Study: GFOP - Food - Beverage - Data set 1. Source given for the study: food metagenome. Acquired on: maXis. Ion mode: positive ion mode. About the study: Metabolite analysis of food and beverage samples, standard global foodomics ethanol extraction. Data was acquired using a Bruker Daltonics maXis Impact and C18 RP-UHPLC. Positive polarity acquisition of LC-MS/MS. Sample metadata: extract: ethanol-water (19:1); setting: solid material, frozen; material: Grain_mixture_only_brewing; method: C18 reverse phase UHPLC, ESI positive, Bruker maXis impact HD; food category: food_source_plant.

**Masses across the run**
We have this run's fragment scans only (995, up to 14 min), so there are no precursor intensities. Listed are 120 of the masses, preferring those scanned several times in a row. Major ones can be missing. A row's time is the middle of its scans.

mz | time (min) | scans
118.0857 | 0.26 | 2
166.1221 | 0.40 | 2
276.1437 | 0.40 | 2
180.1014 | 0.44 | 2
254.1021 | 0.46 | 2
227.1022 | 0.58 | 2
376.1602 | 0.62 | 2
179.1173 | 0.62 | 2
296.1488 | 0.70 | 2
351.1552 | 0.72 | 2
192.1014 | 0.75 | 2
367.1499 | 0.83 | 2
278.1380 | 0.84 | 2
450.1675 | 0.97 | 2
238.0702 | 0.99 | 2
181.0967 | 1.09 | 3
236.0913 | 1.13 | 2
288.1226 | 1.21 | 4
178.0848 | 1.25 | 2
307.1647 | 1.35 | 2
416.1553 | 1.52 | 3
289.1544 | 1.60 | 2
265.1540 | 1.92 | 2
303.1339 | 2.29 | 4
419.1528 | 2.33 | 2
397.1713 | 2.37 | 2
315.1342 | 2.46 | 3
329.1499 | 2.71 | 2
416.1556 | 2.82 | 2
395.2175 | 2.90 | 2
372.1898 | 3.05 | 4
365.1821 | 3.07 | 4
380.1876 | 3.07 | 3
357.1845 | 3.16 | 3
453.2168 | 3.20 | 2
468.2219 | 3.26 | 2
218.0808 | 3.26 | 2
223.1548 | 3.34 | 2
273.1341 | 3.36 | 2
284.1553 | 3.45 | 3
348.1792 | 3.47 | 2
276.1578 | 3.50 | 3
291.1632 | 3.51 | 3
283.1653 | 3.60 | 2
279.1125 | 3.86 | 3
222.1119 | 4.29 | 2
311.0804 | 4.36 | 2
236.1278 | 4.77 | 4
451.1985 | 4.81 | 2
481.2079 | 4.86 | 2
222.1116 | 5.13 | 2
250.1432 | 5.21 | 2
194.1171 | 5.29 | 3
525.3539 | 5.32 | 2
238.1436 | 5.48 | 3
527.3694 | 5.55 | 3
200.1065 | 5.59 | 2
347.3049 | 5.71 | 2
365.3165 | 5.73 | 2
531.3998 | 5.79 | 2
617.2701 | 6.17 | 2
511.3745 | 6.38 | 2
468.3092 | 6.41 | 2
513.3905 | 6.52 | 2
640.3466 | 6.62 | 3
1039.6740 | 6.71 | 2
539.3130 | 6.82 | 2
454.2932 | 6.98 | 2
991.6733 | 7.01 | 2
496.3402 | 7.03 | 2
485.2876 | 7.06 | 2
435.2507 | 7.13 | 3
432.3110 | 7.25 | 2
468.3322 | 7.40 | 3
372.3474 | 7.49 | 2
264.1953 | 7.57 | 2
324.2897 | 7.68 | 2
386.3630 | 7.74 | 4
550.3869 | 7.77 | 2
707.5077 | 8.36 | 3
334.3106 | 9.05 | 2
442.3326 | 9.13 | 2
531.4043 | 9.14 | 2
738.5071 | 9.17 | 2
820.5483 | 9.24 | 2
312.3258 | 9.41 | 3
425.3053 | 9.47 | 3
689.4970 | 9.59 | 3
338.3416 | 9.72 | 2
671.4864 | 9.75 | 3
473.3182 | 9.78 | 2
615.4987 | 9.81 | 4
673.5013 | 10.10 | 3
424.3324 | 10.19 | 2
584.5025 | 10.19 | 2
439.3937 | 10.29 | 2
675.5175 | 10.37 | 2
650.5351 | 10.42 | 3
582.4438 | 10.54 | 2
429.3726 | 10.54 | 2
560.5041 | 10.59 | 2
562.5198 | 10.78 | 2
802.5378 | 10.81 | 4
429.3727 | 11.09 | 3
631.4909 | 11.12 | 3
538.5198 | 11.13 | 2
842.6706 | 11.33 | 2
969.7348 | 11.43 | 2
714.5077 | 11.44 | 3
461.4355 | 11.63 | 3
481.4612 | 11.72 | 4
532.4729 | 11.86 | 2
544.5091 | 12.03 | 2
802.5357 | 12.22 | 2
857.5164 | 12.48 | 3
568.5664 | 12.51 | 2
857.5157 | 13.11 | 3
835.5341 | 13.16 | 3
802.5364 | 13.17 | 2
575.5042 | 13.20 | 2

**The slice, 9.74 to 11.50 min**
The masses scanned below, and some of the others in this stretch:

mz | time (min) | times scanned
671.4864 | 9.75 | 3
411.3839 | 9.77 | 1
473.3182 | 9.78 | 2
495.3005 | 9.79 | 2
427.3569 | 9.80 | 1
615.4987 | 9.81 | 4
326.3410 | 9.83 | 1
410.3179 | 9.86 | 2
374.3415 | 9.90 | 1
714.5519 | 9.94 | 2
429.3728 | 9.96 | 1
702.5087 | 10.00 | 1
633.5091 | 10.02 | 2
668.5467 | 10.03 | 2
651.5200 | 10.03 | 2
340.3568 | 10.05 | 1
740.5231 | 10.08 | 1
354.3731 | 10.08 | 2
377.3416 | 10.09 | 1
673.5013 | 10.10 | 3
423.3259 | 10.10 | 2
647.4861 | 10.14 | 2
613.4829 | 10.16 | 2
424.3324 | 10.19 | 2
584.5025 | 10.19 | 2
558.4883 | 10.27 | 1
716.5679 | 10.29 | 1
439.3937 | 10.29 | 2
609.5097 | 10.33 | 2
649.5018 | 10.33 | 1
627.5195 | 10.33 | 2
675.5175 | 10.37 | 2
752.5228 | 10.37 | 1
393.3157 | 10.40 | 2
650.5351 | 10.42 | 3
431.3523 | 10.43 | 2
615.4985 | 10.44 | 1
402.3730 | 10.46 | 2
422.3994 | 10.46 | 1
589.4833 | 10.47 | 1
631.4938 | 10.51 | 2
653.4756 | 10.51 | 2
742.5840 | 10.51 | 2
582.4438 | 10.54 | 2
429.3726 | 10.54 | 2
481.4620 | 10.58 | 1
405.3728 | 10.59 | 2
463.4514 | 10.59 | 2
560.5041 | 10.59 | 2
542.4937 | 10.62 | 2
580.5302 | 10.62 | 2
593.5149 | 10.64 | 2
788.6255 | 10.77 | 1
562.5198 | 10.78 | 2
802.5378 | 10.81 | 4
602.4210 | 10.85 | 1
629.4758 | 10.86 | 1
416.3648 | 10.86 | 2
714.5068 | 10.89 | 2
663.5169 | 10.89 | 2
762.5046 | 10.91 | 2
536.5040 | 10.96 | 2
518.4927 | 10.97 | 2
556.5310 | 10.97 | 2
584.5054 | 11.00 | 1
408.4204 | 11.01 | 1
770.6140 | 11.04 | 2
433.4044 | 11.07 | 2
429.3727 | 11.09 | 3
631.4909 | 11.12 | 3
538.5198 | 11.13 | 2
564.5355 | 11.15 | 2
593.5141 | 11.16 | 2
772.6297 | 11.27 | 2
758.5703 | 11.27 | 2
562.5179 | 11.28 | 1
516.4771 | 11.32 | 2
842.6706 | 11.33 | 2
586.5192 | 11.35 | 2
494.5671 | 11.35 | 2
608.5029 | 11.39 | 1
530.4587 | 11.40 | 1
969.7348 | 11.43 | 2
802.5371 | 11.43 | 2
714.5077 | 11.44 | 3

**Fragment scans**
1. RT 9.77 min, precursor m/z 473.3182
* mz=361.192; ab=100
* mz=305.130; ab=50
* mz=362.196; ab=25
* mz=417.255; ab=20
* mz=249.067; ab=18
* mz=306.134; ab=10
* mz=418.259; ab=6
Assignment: Ion C29H46O3P+, likely [M+H]+ of C29H45O3P; structure open. Likely class: Benzene and substituted derivatives.
Fragment ions: m/z 417.255 C25H38O3P+ loss of C4H8 | m/z 361.192 C21H30O3P+ | m/z 305.130 C17H22O3P+ | m/z 249.067 C13H14O3P+
Structure candidates for C29H45O3P [M+H]+, most likely first: CC(C)(C)c1ccc(OP(C)(=O)Oc2ccc(C(C)(C)C)cc2C(C)(C)C)c(C(C)(C)C)c1, p=0.25 | bis(2,4-ditert-butylphenyl) methyl phosphite, COP(Oc1ccc(C(C)(C)C)cc1C(C)(C)C)Oc1ccc(C(C)(C)C)cc1C(C)(C)C, p=0.14 | Cc1cc(C(C)(C)C)c(OP(O)Oc2ccc(C(C)(C)C)cc2C(C)(C)C)c(C(C)(C)C)c1, p=0.11 | other, p=0.50

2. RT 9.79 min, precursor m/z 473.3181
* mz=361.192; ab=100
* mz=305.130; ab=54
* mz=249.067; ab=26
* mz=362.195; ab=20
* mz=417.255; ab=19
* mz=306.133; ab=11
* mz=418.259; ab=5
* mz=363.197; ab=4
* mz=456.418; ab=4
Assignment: Ion C29H46O3P+, likely [M+H]+ of C29H45O3P; structure open. Likely class: Benzene and substituted derivatives.
Fragment ions: m/z 417.255 C25H38O3P+ loss of C4H8 | m/z 361.192 C21H30O3P+ | m/z 305.130 C17H22O3P+ | m/z 249.067 C13H14O3P+
Structure candidates for C29H45O3P [M+H]+, most likely first: CC(C)(C)c1ccc(OP(C)(=O)Oc2ccc(C(C)(C)C)cc2C(C)(C)C)c(C(C)(C)C)c1, p=0.25 | bis(2,4-ditert-butylphenyl) methyl phosphite, COP(Oc1ccc(C(C)(C)C)cc1C(C)(C)C)Oc1ccc(C(C)(C)C)cc1C(C)(C)C, p=0.14 | Cc1cc(C(C)(C)C)c(OP(O)Oc2ccc(C(C)(C)C)cc2C(C)(C)C)c(C(C)(C)C)c1, p=0.11 | other, p=0.50

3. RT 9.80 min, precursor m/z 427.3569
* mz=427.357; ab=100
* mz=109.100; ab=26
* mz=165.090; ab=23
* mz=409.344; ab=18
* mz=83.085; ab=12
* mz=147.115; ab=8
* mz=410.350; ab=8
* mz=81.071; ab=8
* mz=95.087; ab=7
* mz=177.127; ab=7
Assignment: Composition C29H47O2+; not identified further. Likely class: Steroids and steroid derivatives.
Fragment ions: m/z 427.357 precursor | m/z 409.344 C29H45O+ loss of H2O | m/z 177.127 C12H17O+ | m/z 165.090 C10H13O2+ | m/z 109.100 C8H13+ | m/z 83.085 C6H11+
Structure candidates for C29H46O2 [M+H]+, most likely first: CC(C)=CC(O)CC(C)C1CCC2C3CC=C4C(C)(C)C(=O)CCC4(C)C3CCC12C, p=0.06 | CCC1(O)CCC2(C)C(=CCC3C2CCC2(C)C(C(C)C(O)CCC4=CC4)CCC32)C1, p=0.04 | CCC(C=CC(C)C1CCC2C3CC(=O)C4(O)CC=CCC4(C)C3CCC12C)C(C)C, p=0.04 | other, p=0.86

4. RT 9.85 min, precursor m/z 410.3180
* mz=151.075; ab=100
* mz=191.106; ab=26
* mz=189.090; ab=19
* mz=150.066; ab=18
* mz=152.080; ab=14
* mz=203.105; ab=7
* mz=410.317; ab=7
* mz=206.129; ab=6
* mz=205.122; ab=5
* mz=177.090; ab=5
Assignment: The ion is best explained as C28H42O2+.
Fragment ions: m/z 410.317 precursor | m/z 205.122 C13H17O2+ | m/z 203.105 C13H15O2+ | m/z 191.106 C12H15O2+ | m/z 189.090 C12H13O2+ | m/z 177.090 C11H13O2+ | m/z 151.075 C9H11O2+ | m/z 150.066 C9H10O2+•

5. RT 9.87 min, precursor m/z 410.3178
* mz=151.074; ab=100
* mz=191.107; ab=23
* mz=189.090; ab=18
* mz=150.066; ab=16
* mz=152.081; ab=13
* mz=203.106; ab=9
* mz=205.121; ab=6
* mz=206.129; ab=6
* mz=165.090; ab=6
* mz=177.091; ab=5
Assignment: Precursor ion composition C28H42O2+; no structure assigned.
Fragment ions: m/z 205.121 C13H17O2+ | m/z 203.106 C13H15O2+ | m/z 191.107 C12H15O2+ | m/z 189.090 C12H13O2+ | m/z 177.091 C11H13O2+ | m/z 165.090 C10H13O2+ | m/z 151.074 C9H11O2+ | m/z 150.066 C9H10O2+•

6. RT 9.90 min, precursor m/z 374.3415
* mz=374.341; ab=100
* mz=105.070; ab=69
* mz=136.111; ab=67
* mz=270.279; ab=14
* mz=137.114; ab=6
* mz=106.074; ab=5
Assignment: Ion C25H44NO+, likely [M+H]+ of C25H43NO; structure open.
Fragment ions: m/z 374.341 precursor | m/z 270.279 C17H36NO+ | m/z 136.111 C9H14N+ | m/z 105.070 C8H9+
Structure candidates for C25H43NO [M+H]+, most likely first: CCCCCCCCCCCCCCCC(=O)N(C)CCc1ccccc1 (in silico), p=0.22 | other, p=0.78

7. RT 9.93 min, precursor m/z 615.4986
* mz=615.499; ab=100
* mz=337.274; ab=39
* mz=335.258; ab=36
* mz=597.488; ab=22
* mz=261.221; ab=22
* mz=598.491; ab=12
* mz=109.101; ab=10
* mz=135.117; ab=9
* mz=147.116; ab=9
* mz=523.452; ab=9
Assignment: Best ion formula, uncertain: C39H67O5+.
Fragment ions: m/z 615.499 precursor | m/z 598.491 C39H66O4+• | m/z 597.488 C39H65O4+ loss of H2O | m/z 523.452 C36H59O2+ loss of C3H8O3 | m/z 337.274 C21H37O3+ | m/z 335.258 C21H35O3+ | m/z 261.221 C18H29O+ | m/z 147.116 C11H15+ | m/z 135.117 C10H15+ | m/z 109.101 C8H13+

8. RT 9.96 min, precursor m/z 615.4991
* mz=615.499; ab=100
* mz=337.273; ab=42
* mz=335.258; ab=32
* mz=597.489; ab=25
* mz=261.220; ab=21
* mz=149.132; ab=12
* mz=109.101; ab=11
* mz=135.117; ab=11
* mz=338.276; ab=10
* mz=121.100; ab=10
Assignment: Composition C39H67O5+; not identified further. Likely class: Glycerolipids.
Fragment ions: m/z 615.499 precursor | m/z 597.489 C39H65O4+ loss of H2O | m/z 337.273 C21H37O3+ | m/z 335.258 C21H35O3+ | m/z 261.220 C18H29O+ | m/z 149.132 C11H17+ | m/z 135.117 C10H15+ | m/z 121.100 C9H13+ | m/z 109.101 C8H13+

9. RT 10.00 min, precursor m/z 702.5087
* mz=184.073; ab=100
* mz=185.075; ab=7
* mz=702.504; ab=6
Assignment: Level 3: PC 30:2 | C38H72NO8P | [M+H]+. Sum composition; the individual chains are not resolved.
Fragment ions: m/z 702.504 precursor | m/z 184.073 C5H15NO4P+

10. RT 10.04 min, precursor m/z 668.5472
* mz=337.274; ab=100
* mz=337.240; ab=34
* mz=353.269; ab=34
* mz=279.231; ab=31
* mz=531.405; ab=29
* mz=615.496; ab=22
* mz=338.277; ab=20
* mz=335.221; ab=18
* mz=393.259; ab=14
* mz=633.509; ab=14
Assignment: Composition C39H74NO7+; not identified further.
Fragment ions: m/z 633.509 C39H69O6+ loss of H2O + NH3 | m/z 615.496 C39H67O5+ loss of 2 H2O + NH3 | m/z 353.269 C21H37O4+ | m/z 337.274 C21H37O3+ | m/z 337.240 C23H31NO+• | m/z 335.221 C20H31O4+ | m/z 279.231 C18H31O2+

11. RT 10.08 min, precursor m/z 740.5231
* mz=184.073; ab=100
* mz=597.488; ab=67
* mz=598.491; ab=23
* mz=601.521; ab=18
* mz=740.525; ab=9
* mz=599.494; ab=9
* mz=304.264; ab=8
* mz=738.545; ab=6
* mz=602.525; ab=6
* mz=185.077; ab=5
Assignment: Composition C41H75NO8P+; not identified further. Likely class: Glycerophospholipids.
Fragment ions: m/z 740.525 precursor | m/z 597.488 C39H65O4+ | m/z 304.264 C20H34NO+ | m/z 184.073 C5H15NO4P+

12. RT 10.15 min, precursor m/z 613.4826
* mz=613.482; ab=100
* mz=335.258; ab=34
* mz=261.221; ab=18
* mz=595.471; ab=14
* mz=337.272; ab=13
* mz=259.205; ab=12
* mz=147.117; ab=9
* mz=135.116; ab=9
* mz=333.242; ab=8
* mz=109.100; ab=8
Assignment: Ion C39H65O5+, likely [M+H]+ of C39H64O5; structure open. Likely class: Glycerolipids.
Fragment ions: m/z 613.482 precursor | m/z 595.471 C39H63O4+ loss of H2O | m/z 337.272 C21H37O3+ | m/z 335.258 C21H35O3+ | m/z 333.242 C21H33O3+ | m/z 261.221 C18H29O+ | m/z 259.205 C18H27O+ | m/z 147.117 C11H15+ | m/z 135.116 C10H15+ | m/z 109.100 C8H13+

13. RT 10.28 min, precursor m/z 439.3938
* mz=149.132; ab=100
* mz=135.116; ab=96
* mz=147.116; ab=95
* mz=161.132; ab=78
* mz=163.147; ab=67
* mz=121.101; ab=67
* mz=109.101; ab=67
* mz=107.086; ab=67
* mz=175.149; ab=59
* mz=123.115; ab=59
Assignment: Composition C31H51O+; not identified further. Likely class: Prenol lipids.
Fragment ions: m/z 175.149 C13H19+ | m/z 163.147 C12H19+ | m/z 161.132 C12H17+ | m/z 149.132 C11H17+ | m/z 147.116 C11H15+ | m/z 135.116 C10H15+ | m/z 121.101 C9H13+ | m/z 109.101 C8H13+ | m/z 107.086 C8H11+

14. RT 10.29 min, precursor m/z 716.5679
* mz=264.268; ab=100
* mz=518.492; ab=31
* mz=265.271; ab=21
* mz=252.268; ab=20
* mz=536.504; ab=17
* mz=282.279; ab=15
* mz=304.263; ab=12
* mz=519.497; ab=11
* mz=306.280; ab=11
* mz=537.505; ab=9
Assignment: Ion C40H78NO9+, likely [M+H]+ of C40H77NO9; structure open. Likely class: Sphingolipids.
Fragment ions: m/z 536.504 C34H66NO3+ | m/z 518.492 C34H64NO2+ | m/z 306.280 C20H36NO+ | m/z 304.263 C20H34NO+ | m/z 282.279 C18H36NO+ | m/z 264.268 C18H34N+ | m/z 252.268 C17H34N+

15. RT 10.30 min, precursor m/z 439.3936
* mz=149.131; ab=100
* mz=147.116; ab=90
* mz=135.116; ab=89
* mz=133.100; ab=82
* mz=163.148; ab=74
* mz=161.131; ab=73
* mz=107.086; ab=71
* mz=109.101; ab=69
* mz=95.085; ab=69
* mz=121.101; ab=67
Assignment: Composition C31H51O+; not identified further. Likely class: Prenol lipids.
Fragment ions: m/z 163.148 C12H19+ | m/z 161.131 C12H17+ | m/z 149.131 C11H17+ | m/z 147.116 C11H15+ | m/z 135.116 C10H15+ | m/z 133.100 C10H13+ | m/z 121.101 C9H13+ | m/z 109.101 C8H13+ | m/z 107.086 C8H11+ | m/z 95.085 C7H11+

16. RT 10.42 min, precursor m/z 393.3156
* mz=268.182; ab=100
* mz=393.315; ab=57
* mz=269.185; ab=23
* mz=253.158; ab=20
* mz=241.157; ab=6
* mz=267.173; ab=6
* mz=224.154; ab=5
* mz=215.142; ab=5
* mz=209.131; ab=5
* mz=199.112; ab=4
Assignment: Formula only (level 4): ion C28H41O+; adduct uncertain.
Fragment ions: m/z 393.315 precursor | m/z 268.182 C19H24O+• | m/z 267.173 C19H23O+ | m/z 253.158 C18H21O+ | m/z 241.157 C17H21O+ | m/z 215.142 C15H19O+ | m/z 209.131 C16H17+ | m/z 199.112 C14H15O+

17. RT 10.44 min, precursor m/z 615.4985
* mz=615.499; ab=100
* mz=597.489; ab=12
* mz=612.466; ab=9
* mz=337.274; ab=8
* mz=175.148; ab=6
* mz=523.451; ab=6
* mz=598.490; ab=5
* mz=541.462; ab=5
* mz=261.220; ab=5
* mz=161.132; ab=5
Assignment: Composition C39H67O5+; not identified further. Likely class: Glycerolipids.
Fragment ions: m/z 615.499 precursor | m/z 597.489 C39H65O4+ loss of H2O | m/z 541.462 C36H61O3+ loss of C3H6O2 | m/z 523.451 C36H59O2+ loss of C3H8O3 | m/z 337.274 C21H37O3+ | m/z 261.220 C18H29O+ | m/z 175.148 C13H19+ | m/z 161.132 C12H17+

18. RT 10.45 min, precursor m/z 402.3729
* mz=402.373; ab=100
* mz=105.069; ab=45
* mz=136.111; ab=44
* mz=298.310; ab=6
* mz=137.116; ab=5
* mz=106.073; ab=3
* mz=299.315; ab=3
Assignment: Ion C27H48NO+, likely [M+H]+ of C27H47NO; structure open.
Fragment ions: m/z 402.373 precursor | m/z 298.310 C19H40NO+ | m/z 136.111 C9H14N+ | m/z 105.069 C8H9+
Structure candidates for C27H47NO [M+H]+, most likely first: CCCCCCCCCCCCCCCCCC(=O)N(C)CCc1ccccc1 (in silico), p=0.22 | other, p=0.78

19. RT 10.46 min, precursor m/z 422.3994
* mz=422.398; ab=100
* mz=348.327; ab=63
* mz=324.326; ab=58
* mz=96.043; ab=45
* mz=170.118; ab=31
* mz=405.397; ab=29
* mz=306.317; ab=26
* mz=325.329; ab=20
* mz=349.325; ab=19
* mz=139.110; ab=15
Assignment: Best ion formula, uncertain: C27H52NO2+.
Fragment ions: m/z 422.398 precursor | m/z 348.327 C23H42NO+ loss of C4H10O | m/z 324.326 C21H42NO+ loss of C6H10O | m/z 170.118 C9H16NO2+ | m/z 96.043 C5H6NO+

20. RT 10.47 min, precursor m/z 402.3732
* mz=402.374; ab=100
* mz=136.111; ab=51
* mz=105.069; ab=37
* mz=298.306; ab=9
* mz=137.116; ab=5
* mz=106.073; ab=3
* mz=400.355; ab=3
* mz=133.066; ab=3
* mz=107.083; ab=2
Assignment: Ion C27H48NO+, likely [M+H]+ of C27H47NO; structure open.
Fragment ions: m/z 402.374 precursor | m/z 136.111 C9H14N+ | m/z 105.069 C8H9+
Structure candidates for C27H47NO [M+H]+, most likely first: CCCCCCCCCCCCCCCCCC(=O)N(C)CCc1ccccc1 (in silico), p=0.22 | other, p=0.78

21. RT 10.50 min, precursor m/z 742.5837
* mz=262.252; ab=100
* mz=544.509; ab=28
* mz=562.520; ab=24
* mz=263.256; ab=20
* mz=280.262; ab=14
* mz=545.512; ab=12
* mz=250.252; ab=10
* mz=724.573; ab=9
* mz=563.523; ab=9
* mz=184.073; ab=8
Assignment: Ion C42H80NO9+, likely [M+H]+ of C42H79NO9; structure open. Likely class: Sphingolipids.
Fragment ions: m/z 724.573 C42H78NO8+ loss of H2O | m/z 562.520 C36H68NO3+ | m/z 544.509 C36H66NO2+ | m/z 280.262 C18H34NO+ | m/z 262.252 C18H32N+ | m/z 250.252 C17H32N+

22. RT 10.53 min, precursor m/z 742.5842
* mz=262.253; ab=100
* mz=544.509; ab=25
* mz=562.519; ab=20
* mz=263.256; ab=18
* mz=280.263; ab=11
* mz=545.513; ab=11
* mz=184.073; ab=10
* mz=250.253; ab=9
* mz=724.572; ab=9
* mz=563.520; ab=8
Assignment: Ion C42H80NO9+, likely [M+H]+ of C42H79NO9; structure open. Likely class: Sphingolipids.
Fragment ions: m/z 724.572 C42H78NO8+ loss of H2O | m/z 562.519 C36H68NO3+ | m/z 544.509 C36H66NO2+ | m/z 280.263 C18H34NO+ | m/z 262.253 C18H32N+ | m/z 250.253 C17H32N+

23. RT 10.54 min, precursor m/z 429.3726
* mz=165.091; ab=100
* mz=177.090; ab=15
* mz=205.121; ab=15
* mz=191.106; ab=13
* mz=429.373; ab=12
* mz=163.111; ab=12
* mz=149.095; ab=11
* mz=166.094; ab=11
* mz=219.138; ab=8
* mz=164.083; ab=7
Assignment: Composition C29H49O2+; not identified further. Likely class: Prenol lipids.
Fragment ions: m/z 429.373 precursor | m/z 219.138 C14H19O2+ | m/z 205.121 C13H17O2+ | m/z 191.106 C12H15O2+ | m/z 177.090 C11H13O2+ | m/z 165.091 C10H13O2+ | m/z 163.111 C11H15O+ | m/z 149.095 C10H13O+

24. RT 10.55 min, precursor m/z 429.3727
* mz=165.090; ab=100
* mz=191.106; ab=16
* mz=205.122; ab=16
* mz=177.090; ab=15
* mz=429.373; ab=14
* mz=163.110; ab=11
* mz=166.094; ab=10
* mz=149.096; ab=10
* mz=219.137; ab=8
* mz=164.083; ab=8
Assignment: Composition C29H49O2+; not identified further. Likely class: Prenol lipids.
Fragment ions: m/z 429.373 precursor | m/z 219.137 C14H19O2+ | m/z 205.122 C13H17O2+ | m/z 191.106 C12H15O2+ | m/z 177.090 C11H13O2+ | m/z 165.090 C10H13O2+ | m/z 163.110 C11H15O+ | m/z 149.096 C10H13O+

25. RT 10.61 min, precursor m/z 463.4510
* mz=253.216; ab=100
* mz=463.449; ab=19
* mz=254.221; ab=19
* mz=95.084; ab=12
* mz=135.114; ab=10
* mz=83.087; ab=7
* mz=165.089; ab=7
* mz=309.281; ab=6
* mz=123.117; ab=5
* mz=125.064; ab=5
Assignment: Composition C31H59O2+; not identified further. Another ion of the same compound would help confirm this.
Fragment ions: m/z 463.449 precursor | m/z 253.216 C16H29O2+ | m/z 123.117 C9H15+

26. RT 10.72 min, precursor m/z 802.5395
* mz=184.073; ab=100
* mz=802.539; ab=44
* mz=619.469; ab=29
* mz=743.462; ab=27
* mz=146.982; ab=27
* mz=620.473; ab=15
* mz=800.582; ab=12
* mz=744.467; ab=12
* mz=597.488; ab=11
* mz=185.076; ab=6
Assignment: Composition C44H78NNaO8P+; not identified further. Likely class: Glycerophospholipids.
Fragment ions: m/z 802.539 precursor | m/z 743.462 C41H69NaO8P+ loss of C3H9N | m/z 620.473 C35H68NNaO4P+ | m/z 146.982 C2H5NaO4P+

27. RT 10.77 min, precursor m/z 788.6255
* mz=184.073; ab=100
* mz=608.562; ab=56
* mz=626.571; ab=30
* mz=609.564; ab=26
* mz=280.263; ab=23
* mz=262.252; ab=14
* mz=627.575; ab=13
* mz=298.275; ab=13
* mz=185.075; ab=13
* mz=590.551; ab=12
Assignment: Neutral losses: C6H10O5 to 626.571, C6H12O6 to 608.562. No confident formula. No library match.

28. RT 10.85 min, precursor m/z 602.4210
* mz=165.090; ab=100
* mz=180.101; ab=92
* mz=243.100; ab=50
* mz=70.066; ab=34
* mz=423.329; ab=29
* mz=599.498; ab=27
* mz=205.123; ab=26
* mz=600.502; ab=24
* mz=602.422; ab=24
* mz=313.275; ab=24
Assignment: Small ions: 70.066 C4H8N+. Often a marker: 70.066 (proline immonium); isomers are possible. No confident formula. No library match.

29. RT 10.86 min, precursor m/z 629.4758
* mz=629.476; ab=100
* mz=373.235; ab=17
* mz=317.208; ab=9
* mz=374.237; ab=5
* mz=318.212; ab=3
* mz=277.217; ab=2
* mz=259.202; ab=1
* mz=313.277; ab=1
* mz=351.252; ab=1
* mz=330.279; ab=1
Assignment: Best ion formula, uncertain: C37H66NaO6+.
Fragment ions: m/z 629.476 precursor | m/z 373.235 C21H34NaO4+ | m/z 351.252 C21H35O4+ | m/z 317.208 C18H30NaO3+ | m/z 277.217 C18H29O2+ | m/z 259.202 C16H28NaO+

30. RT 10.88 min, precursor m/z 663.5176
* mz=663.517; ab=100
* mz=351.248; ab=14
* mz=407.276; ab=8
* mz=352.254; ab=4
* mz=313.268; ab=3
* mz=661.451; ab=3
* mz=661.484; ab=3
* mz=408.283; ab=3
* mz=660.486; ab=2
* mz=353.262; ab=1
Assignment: Ion C38H72NaO7+, likely [M+Na]+ of C38H72O7; structure open. Likely class: Glycerolipids.
Fragment ions: m/z 663.517 precursor | m/z 407.276 C22H40NaO5+ | m/z 351.248 C19H36NaO4+
Structure candidates for C38H72O7 [M+Na]+, most likely first: CCCCCCCCCCCCCCCC(=O)OCC(CO)OC(=O)CCCCCCCC(=O)OCCCCCCCCCC (in silico), p=0.07 | CCCCCCCCCCCCCCCC(=O)OCC(CO)OC(=O)CCCCCCCCCCCCCCCC(=O)OCC (in silico), p=0.04 | other, p=0.89

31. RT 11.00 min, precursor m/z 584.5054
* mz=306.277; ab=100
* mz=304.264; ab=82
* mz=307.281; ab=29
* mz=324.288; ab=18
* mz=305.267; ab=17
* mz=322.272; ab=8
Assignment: Ion C38H66NO3+, likely [M+H]+ of C38H65NO3; structure open. Likely class: Fatty Acyls.
Fragment ions: m/z 324.288 C20H38NO2+ | m/z 322.272 C20H36NO2+ | m/z 306.277 C20H36NO+ | m/z 304.264 C20H34NO+
Structure candidates for C38H65NO3 [M+H]+, most likely first: CCC=CCC=CCC=CCCCCCCCC(=O)NCCOC(=O)CCCCCCCC=CCC=CCCCCC (in silico), p=0.11 | other, p=0.89

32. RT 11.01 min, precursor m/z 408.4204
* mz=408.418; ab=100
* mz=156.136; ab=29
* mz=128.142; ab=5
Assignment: Composition C27H54NO+; not identified further. A better scan would help confirm this.

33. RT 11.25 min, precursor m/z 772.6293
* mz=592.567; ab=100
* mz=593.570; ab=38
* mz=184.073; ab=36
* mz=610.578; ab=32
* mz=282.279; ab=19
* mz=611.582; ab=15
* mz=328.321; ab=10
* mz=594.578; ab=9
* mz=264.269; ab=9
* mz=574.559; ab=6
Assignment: Neutral losses: C6H10O5 to 610.578, C6H12O6 to 592.567. No confident formula. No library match.

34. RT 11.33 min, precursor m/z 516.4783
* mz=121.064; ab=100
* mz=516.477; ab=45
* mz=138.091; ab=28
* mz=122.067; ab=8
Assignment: [M+H]+ of C34H61NO2; a weak lead is N-[2-(4-hydroxyphenyl)ethyl]hexacosanamide, CCCCCCCCCCCCCCCCCCCCCCCCCC(=O)NCCc1ccc(O)cc1 or something close to it. Likely class: Phenols.
Fragment ions: m/z 516.477 precursor | m/z 138.091 C8H12NO+ | m/z 121.064 C8H9O+

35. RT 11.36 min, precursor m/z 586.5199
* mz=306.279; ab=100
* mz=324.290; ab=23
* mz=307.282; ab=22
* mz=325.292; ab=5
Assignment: Ion C38H68NO3+, likely [M+H]+ of C38H67NO3; structure open. Likely class: Fatty Acyls.
Fragment ions: m/z 324.290 C20H38NO2+ | m/z 306.279 C20H36NO+
Structure candidates for C38H67NO3 [M+H]+, most likely first: CCCCCC=CCC=CCCCCCCCC(=O)NCCOC(=O)CCCCCCCC=CCC=CCCCCC (in silico), p=0.17 | CCCCCC=CCC=CCCCCCCCC(=O)N(CCO)C(=O)CCCCCCCC=CCC=CCCCCC, p=0.14 | other, p=0.69

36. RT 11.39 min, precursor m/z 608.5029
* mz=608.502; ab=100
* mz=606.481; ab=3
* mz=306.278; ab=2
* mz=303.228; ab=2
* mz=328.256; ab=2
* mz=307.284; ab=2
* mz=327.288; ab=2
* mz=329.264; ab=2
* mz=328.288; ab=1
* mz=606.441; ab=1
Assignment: Comes out with scan 35, and together they fit one molecule, C38H67NO3, as [M+H]+ there and [M+Na]+ here. Going by this scan only: Best ion formula, uncertain: C40H66NO3+. A better scan would help confirm this.

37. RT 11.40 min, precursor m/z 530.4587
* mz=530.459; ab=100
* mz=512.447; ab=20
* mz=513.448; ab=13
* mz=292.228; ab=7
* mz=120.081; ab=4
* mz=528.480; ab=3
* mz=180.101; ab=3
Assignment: Neutral losses: H2O to 512.447. Small ions: 120.081 C8H10N+. Often a marker: 120.081 (phenylalanine immonium); isomers are possible. No confident formula. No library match.

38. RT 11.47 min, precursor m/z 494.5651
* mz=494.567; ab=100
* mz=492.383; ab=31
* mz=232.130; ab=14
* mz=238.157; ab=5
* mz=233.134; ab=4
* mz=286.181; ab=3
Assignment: Best ion formula, uncertain: C34H72N+. A better scan would help confirm this.

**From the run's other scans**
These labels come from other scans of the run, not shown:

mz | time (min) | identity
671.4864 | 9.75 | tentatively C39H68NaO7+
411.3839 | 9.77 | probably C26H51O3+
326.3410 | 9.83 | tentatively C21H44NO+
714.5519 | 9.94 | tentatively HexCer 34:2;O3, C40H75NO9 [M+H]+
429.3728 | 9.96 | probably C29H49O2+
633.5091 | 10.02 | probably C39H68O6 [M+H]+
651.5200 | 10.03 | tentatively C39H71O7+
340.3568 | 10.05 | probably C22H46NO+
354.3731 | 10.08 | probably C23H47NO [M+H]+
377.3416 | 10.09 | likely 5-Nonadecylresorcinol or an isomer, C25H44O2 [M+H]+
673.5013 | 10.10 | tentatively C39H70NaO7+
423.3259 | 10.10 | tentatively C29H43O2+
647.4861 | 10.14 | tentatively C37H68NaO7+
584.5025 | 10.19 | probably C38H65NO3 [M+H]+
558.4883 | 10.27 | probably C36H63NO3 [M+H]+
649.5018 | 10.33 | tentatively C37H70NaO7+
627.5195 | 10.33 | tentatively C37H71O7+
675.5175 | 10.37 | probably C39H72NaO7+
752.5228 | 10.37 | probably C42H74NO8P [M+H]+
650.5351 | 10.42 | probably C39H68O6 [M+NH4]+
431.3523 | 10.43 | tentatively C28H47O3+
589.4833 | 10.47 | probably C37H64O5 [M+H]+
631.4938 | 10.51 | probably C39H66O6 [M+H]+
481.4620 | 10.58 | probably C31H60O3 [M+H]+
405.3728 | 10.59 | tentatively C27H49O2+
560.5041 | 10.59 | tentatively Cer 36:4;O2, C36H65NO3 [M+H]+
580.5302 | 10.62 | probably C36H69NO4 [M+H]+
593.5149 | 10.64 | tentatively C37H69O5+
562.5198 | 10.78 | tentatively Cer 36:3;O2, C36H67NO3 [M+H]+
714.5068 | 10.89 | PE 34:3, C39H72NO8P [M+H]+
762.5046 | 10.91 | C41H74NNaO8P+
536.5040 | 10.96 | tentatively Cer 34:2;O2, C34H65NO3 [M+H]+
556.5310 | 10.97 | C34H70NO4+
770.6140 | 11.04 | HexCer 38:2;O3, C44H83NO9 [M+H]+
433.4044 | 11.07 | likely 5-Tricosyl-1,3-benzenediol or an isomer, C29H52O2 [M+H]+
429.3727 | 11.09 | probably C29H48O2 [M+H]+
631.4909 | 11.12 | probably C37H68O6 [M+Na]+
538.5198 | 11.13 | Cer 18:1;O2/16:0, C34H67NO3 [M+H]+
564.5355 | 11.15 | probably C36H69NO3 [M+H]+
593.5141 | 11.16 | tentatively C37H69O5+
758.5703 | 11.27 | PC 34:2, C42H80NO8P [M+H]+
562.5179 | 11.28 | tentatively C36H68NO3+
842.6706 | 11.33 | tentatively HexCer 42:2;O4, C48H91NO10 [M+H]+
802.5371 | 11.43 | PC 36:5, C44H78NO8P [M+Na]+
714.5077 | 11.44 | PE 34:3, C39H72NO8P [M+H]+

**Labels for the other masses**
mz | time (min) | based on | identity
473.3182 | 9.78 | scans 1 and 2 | probably C29H45O3P [M+H]+
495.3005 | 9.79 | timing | probably [M+Na]+ of the molecule that gives 473.3182 (C29H45O3P)
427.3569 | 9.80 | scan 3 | C29H47O2+
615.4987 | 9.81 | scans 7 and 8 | tentatively C39H67O5+
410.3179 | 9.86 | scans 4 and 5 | C28H42O2+
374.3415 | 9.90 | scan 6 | probably C25H43NO [M+H]+
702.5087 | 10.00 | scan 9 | PC 30:2, C38H72NO8P [M+H]+
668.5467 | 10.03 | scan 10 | C39H74NO7+
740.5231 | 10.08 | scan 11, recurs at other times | C41H75NO8P+ (perhaps background, or a peak's tail)
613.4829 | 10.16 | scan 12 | probably C39H64O5 [M+H]+
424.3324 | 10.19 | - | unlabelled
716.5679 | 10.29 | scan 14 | probably C40H77NO9 [M+H]+
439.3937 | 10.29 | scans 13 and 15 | C31H51O+
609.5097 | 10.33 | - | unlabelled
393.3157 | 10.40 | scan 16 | C28H41O+
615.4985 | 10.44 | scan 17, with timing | probably [M+H-H2O]+ of the molecule that gives 650.5351 (C39H68O6)
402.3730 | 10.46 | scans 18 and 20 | probably C27H47NO [M+H]+
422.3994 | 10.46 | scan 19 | tentatively C27H52NO2+
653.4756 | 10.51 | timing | probably [M+Na]+ of the molecule that gives 631.4938 (C39H66O6)
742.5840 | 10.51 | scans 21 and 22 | probably C42H79NO9 [M+H]+
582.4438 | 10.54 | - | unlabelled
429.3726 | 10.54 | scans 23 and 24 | C29H49O2+
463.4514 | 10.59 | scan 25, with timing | probably [M+H-H2O]+ of the molecule that gives 481.4620 (C31H60O3)
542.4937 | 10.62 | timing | probably [M+H-H2O]+ of the molecule that gives 560.5041 (tentatively Cer 36:4;O2)
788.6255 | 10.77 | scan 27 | unlabelled
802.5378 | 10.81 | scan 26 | C44H78NNaO8P+
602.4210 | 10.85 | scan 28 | unlabelled
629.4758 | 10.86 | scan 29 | tentatively C37H66NaO6+
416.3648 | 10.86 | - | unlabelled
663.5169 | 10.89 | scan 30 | probably C38H72O7 [M+Na]+
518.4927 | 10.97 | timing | probably [M+H-H2O]+ of the molecule that gives 536.5040 (tentatively Cer 34:2;O2)
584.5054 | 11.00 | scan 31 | probably C38H65NO3 [M+H]+
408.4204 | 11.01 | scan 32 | probably C27H54NO+
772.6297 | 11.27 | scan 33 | unlabelled
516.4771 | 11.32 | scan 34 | tentatively N-[2-(4-hydroxyphenyl)ethyl]hexacosanamide or an isomer, C34H61NO2 [M+H]+
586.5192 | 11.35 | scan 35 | probably C38H67NO3 [M+H]+
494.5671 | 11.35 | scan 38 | tentatively C34H72N+
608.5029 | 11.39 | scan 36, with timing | tentatively C40H66NO3+, though it may just be [M+Na]+ of the molecule that gives 586.5192 (C38H67NO3)
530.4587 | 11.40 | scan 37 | unlabelled
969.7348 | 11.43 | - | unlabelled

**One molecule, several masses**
- At 9.78 min, 2 masses probably come from one molecule, C29H45O3P: 473.3182 [M+H]+ and 495.3005 [M+Na]+.
- At 10.42 min, 2 masses probably come from one molecule, C39H68O6: 650.5351 [M+NH4]+ and 615.4985 [M+H-H2O]+.
- At 10.51 min, 2 masses probably come from one molecule, C39H66O6: 631.4938 [M+H]+ and 653.4756 [M+Na]+.
- At 10.58 min, 2 masses probably come from one molecule, C31H60O3: 481.4620 [M+H]+ and 463.4514 [M+H-H2O]+.
- At 10.59 min, 2 masses probably come from one molecule, tentatively Cer 36:4;O2 (C36H65NO3): 560.5041 [M+H]+ and 542.4937 [M+H-H2O]+.
- At 10.96 min, 2 masses probably come from one molecule, tentatively Cer 34:2;O2 (C34H65NO3): 536.5040 [M+H]+ and 518.4927 [M+H-H2O]+.